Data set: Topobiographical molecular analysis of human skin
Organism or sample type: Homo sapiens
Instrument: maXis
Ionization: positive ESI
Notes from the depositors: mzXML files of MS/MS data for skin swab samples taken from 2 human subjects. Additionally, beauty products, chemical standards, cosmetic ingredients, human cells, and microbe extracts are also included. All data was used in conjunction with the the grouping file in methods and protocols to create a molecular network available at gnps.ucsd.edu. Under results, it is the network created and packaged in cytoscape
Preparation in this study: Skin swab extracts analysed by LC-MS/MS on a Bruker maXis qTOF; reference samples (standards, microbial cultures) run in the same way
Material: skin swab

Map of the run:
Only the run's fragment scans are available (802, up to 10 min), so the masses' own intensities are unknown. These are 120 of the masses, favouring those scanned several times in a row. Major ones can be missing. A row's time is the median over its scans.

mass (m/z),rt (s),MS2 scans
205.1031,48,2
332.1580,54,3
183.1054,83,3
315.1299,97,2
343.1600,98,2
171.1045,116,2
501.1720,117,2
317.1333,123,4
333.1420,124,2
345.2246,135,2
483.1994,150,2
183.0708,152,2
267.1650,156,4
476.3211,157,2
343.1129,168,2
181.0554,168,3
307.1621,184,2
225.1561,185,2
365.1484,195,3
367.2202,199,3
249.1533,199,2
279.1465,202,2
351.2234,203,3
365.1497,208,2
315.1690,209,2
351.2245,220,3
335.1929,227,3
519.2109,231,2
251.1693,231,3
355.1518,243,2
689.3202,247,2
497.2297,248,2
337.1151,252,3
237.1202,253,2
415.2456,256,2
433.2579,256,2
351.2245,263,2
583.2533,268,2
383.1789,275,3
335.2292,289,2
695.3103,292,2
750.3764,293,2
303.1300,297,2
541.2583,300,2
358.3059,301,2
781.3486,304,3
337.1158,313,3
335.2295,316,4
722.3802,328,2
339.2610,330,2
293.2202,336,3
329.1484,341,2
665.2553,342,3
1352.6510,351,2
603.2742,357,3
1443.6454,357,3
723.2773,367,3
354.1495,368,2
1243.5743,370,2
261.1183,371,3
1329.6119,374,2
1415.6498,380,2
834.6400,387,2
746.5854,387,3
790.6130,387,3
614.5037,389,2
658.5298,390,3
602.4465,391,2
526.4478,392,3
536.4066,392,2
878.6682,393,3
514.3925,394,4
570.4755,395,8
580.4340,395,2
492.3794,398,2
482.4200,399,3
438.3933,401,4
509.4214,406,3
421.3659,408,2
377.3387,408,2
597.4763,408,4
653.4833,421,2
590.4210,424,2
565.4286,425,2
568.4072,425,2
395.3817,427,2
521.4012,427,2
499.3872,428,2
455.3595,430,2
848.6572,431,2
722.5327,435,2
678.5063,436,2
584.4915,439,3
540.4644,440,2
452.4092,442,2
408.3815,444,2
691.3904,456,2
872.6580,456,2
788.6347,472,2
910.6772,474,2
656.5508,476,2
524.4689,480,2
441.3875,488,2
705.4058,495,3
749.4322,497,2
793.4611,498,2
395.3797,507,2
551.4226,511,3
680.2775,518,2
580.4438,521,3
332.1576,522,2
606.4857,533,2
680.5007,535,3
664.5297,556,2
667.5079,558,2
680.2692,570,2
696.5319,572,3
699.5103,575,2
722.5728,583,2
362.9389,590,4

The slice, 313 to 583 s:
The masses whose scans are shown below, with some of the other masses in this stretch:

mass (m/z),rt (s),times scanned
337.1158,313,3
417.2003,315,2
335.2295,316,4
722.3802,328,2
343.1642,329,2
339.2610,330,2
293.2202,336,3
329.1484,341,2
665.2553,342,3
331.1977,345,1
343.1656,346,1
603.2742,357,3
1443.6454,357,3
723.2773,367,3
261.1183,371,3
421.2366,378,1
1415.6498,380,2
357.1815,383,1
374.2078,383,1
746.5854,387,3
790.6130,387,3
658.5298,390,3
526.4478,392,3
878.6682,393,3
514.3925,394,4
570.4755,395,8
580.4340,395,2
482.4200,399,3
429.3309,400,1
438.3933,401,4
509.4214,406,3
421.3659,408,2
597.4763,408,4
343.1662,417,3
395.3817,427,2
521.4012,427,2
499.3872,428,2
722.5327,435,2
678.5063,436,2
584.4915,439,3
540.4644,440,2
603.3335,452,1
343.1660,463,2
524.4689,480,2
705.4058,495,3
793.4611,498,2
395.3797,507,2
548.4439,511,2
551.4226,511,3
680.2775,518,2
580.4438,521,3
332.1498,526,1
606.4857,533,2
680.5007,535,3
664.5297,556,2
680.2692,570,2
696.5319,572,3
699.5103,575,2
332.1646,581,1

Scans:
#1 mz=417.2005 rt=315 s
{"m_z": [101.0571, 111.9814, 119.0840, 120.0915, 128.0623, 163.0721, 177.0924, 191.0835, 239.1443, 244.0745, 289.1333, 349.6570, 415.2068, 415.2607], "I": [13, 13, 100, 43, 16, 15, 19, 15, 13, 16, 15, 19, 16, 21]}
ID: Ion formula probably C25H30NaO4+. This ion alone may not settle the call.
Peaks: 239.1443: C17H19O+ | 163.0721: C8H12NaO2+

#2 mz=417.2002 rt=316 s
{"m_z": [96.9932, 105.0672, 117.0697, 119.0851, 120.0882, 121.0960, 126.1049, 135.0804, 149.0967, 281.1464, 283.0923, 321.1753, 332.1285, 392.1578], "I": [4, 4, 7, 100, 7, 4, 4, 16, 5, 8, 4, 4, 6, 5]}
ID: Ion formula probably C25H30NaO4+. This ion alone may not settle the call.
Peaks: 281.1464: C17H22NaO2+ | 149.0967: C10H13O+ | 135.0804: C9H11O+ | 119.0851: C9H11+ | 117.0697: C9H9+ | 96.9932: C4HO3+

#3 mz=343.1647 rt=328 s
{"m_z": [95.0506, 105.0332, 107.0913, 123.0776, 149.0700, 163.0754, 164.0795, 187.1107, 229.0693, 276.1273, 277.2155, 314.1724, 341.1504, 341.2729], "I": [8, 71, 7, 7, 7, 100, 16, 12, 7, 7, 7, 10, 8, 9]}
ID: Ion formula probably C19H23N2O4+.
Peaks: 187.1107: C13H15O+ | 163.0754: C10H11O2+ | 149.0700: C8H9N2O+ | 105.0332: C7H5O+

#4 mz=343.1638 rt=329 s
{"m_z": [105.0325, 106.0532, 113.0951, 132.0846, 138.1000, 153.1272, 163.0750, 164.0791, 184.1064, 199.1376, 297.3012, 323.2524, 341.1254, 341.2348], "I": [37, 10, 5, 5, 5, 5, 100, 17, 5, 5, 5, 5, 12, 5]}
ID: Ion formula probably C19H23N2O4+. This scan alone may not settle the call.
Peaks: 163.0750: C10H11O2+ | 153.1272: C10H17O+ | 113.0951: C7H13O+ | 105.0325: C7H5O+

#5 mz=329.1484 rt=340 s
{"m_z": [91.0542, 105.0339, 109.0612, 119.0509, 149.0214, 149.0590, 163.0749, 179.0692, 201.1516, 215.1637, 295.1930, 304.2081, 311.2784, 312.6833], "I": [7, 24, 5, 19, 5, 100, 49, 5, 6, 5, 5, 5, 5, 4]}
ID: Ion formula probably C18H21N2O4+. This scan alone may not settle the call.
Peaks: 179.0692: C10H11O3+ | 163.0749: C10H11O2+ | 149.0590: C9H9O2+ | 149.0214: C8H5O3+ | 109.0612: C2H9N2O3+ | 105.0339: C7H5O+ | 91.0542: C7H7+

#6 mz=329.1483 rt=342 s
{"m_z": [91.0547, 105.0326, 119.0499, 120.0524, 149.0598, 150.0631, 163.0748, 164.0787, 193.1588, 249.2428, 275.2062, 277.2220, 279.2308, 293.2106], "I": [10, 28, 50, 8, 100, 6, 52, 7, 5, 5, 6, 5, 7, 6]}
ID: Ion formula probably C18H21N2O4+. This scan alone may not settle the call.
Peaks: 163.0748: C10H11O2+ | 149.0598: C9H9O2+ | 119.0499: C8H7O+ | 105.0326: C7H5O+ | 91.0547: C7H7+

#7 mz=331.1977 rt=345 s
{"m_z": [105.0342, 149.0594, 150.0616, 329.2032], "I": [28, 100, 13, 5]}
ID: Ion formula probably C17H28N2NaO3+. This ion alone may not settle the call.
Peaks: 149.0594: C9H9O2+ | 105.0342: C7H5O+

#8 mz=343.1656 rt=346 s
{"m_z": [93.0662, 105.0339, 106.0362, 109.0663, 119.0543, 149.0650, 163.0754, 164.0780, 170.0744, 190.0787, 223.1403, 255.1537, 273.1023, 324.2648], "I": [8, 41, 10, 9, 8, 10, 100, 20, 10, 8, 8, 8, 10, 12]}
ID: Ion formula probably C19H23N2O4+.
Peaks: 273.1023: C18H13N2O+ | 223.1403: C12H19N2O2+ | 163.0754: C10H11O2+ | 105.0339: C7H5O+ | 93.0662: C2H9N2O2+

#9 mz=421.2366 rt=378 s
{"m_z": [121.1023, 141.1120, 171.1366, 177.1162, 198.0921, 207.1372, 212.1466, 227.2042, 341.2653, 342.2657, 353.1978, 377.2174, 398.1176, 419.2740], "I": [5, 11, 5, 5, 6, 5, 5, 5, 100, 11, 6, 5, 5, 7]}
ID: Ion formula probably C20H38O7P+.
Peaks: 341.2653: C20H37O4+ | 207.1372: C13H19O2+ | 171.1366: C10H19O2+ | 121.1023: C9H13+

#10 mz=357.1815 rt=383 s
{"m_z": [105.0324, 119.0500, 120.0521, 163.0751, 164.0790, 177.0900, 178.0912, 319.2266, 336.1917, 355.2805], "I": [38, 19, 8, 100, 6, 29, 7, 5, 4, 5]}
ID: Ion formula probably C20H25N2O4+.
Peaks: 177.0900: C11H13O2+ | 163.0751: C10H11O2+ | 119.0500: C8H7O+ | 105.0324: C7H5O+

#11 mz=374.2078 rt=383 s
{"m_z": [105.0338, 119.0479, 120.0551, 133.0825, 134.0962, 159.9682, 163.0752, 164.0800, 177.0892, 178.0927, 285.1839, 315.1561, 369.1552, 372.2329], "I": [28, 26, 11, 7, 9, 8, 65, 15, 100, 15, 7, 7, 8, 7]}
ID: Ion formula probably C20H28N3O4+. This ion alone may not settle the call.
Peaks: 315.1561: C19H23O4+ | 285.1839: C19H25O2+ | 177.0892: C11H13O2+ | 163.0752: C10H11O2+ | 134.0962: C9H12N+ | 120.0551: C6H6N3+ | 119.0479: C8H7O+ | 105.0338: C7H5O+

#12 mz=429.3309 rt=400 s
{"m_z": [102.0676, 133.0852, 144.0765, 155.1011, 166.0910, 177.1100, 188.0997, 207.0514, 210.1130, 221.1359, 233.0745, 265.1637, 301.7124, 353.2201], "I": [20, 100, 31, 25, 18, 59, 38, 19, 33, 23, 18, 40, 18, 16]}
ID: Ion formula probably C23H45N2O5+. This ion alone may not settle the call.
Peaks: 210.1130: C11H16NO3+

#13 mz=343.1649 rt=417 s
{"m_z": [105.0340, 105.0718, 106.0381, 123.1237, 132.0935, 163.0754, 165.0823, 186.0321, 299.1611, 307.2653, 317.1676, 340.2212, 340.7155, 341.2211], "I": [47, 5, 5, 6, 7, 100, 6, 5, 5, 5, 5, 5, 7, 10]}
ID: Ion formula probably C19H23N2O4+.
Peaks: 163.0754: C10H11O2+ | 105.0340: C7H5O+

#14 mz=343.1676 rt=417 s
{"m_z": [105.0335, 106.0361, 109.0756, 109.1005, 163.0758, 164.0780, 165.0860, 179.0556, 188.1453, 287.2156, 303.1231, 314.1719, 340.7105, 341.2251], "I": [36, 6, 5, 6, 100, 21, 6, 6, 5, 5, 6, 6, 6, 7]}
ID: Ion formula probably C19H23N2O4+. This scan alone may not settle the call.
Peaks: 165.0860: C5H13N2O4+ | 163.0758: C10H11O2+ | 109.1005: C8H13+ | 109.0756: C6H9N2+ | 105.0335: C7H5O+

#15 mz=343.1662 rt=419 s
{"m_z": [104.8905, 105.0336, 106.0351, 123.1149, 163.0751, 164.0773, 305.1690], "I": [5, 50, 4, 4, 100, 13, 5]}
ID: Ion formula probably C19H23N2O4+. This scan alone may not settle the call.
Peaks: 163.0751: C10H11O2+ | 123.1149: C9H15+ | 105.0336: C7H5O+

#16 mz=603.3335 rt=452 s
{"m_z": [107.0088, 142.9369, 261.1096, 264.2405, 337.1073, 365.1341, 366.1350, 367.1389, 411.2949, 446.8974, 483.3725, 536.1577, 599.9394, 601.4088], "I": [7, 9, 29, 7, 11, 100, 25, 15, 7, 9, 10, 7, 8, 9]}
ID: Ion formula probably C30H51O12+. The call may need more than this one scan.

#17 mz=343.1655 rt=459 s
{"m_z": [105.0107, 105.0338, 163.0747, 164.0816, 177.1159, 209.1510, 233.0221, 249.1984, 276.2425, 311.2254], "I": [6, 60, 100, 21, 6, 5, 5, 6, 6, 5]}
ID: Ion formula probably C19H23N2O4+. This scan alone may not settle the call.
Peaks: 163.0747: C10H11O2+ | 105.0338: C7H5O+

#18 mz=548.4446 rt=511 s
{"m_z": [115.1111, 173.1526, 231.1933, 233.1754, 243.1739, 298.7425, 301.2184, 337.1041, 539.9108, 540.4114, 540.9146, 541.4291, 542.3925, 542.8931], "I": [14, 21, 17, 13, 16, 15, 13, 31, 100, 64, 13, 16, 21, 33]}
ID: Ion formula probably C30H60NO7+. What was isolated is the M+2 isotope of that ion.

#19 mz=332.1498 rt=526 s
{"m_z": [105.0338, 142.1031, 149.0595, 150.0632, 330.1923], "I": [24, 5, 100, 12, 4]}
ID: [M+NH4]+ of C18H18O5; probably Diethylene glycol dibenzoate, O=C(OCCOCCOC(=O)c1ccccc1)c1ccccc1 or a near isomer.
Peaks: 149.0595: C9H9O2+ | 105.0338: C7H5O+
Chance of each structure for C18H18O5 [M+NH4]+: Diethylene glycol dibenzoate, O=C(OCCOCCOC(=O)c1ccccc1)c1ccccc1, p=49% | something else, p=51%

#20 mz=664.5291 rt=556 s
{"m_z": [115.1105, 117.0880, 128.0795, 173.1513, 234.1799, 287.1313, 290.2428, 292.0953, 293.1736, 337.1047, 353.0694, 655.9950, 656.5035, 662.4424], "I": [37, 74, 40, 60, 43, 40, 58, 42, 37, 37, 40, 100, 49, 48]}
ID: Ion formula probably C36H74NO9+. This scan alone may not settle the call.

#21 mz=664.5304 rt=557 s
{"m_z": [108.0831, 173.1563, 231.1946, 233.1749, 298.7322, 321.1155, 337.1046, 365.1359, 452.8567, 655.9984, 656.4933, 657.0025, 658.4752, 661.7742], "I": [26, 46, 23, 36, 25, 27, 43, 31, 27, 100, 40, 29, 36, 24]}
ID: Ion formula probably C36H74NO9+. This scan alone may not settle the call.

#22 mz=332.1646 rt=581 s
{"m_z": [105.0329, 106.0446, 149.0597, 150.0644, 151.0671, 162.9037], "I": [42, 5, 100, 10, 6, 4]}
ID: Ion C16H27ClNO4+, likely [M+NH4]+ of C16H23ClO4; structure open. This scan alone may not settle the call.
Peaks: 149.0597: C9H9O2+ | 105.0329: C7H5O+
Chance of each structure for C16H23ClO4 [M+NH4]+: O=C(OCCOCCOCCCCCCl)c1ccccc1 (in silico), p=15% | something else, p=85%

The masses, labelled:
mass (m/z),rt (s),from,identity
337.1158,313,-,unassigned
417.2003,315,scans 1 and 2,tentatively C25H30NaO4+
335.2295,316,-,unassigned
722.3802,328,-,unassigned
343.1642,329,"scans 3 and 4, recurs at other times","tentatively C19H23N2O4+ (perhaps background, or a peak's tail)"
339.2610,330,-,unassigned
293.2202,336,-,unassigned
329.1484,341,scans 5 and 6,tentatively C18H21N2O4+
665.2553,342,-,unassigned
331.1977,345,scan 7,tentatively C17H28N2NaO3+
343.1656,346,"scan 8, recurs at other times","tentatively C19H23N2O4+ (perhaps background, or a peak's tail)"
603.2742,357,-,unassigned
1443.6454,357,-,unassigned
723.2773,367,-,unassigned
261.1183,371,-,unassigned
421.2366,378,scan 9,tentatively C20H38O7P+
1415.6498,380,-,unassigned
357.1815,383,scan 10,tentatively C20H25N2O4+
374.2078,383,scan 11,tentatively C20H28N3O4+
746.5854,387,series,"likely a PEG-type polymer or detergent, in a series with steps of C2H4O"
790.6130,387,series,"likely a PEG-type polymer or detergent, in a series with steps of C2H4O"
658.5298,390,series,"likely a PEG-type polymer or detergent, in a series with steps of C2H4O"
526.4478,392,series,"likely a PEG-type polymer or detergent, in a series with steps of C2H4O"
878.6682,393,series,"likely a PEG-type polymer or detergent, in a series with steps of C2H4O"
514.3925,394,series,"likely a PEG-type polymer or detergent, in a series with steps of C2H4O"
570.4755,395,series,"likely a PEG-type polymer or detergent, in a series with steps of C2H4O"
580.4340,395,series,"likely a PEG-type polymer or detergent, in a series with steps of C2H4O"
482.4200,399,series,"likely a PEG-type polymer or detergent, in a series with steps of C2H4O"
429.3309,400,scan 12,tentatively C23H45N2O5+
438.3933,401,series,"likely a PEG-type polymer or detergent, in a series with steps of C2H4O"
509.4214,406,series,"likely a PEG-type polymer or detergent, in a series with steps of C2H4O"
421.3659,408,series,"likely a PEG-type polymer or detergent, in a series with steps of C2H4O"
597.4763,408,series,"likely a PEG-type polymer or detergent, in a series with steps of C2H4O"
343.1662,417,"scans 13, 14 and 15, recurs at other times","tentatively C19H23N2O4+ (perhaps background, or a peak's tail)"
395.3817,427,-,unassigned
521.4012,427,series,"likely a PEG-type polymer or detergent, in a series with steps of C2H4O"
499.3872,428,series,"likely a PEG-type polymer or detergent, in a series with steps of C2H4O"
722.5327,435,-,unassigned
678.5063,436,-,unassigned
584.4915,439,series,"likely a PEG-type polymer or detergent, in a series with steps of C2H4O"
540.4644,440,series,"likely a PEG-type polymer or detergent, in a series with steps of C2H4O"
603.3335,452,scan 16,"tentatively C30H51O12+, in a PEG-type series, so probably a contaminant"
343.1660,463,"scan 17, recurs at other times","tentatively C19H23N2O4+ (perhaps background, or a peak's tail)"
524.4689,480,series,"likely a PEG-type polymer or detergent, in a series with steps of C2H4O"
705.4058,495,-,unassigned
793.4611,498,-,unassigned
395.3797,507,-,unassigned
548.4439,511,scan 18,perhaps an isotope peak of C30H60NO7+
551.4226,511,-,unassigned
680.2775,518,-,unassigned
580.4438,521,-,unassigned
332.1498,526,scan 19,"likely Diethylene glycol dibenzoate or an isomer, C18H18O5 [M+NH4]+, usually a lab contaminant"
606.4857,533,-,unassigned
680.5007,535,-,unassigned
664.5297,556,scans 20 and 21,tentatively C36H74NO9+
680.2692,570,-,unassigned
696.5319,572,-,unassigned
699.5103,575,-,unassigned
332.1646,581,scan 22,probably C16H23ClO4 [M+NH4]+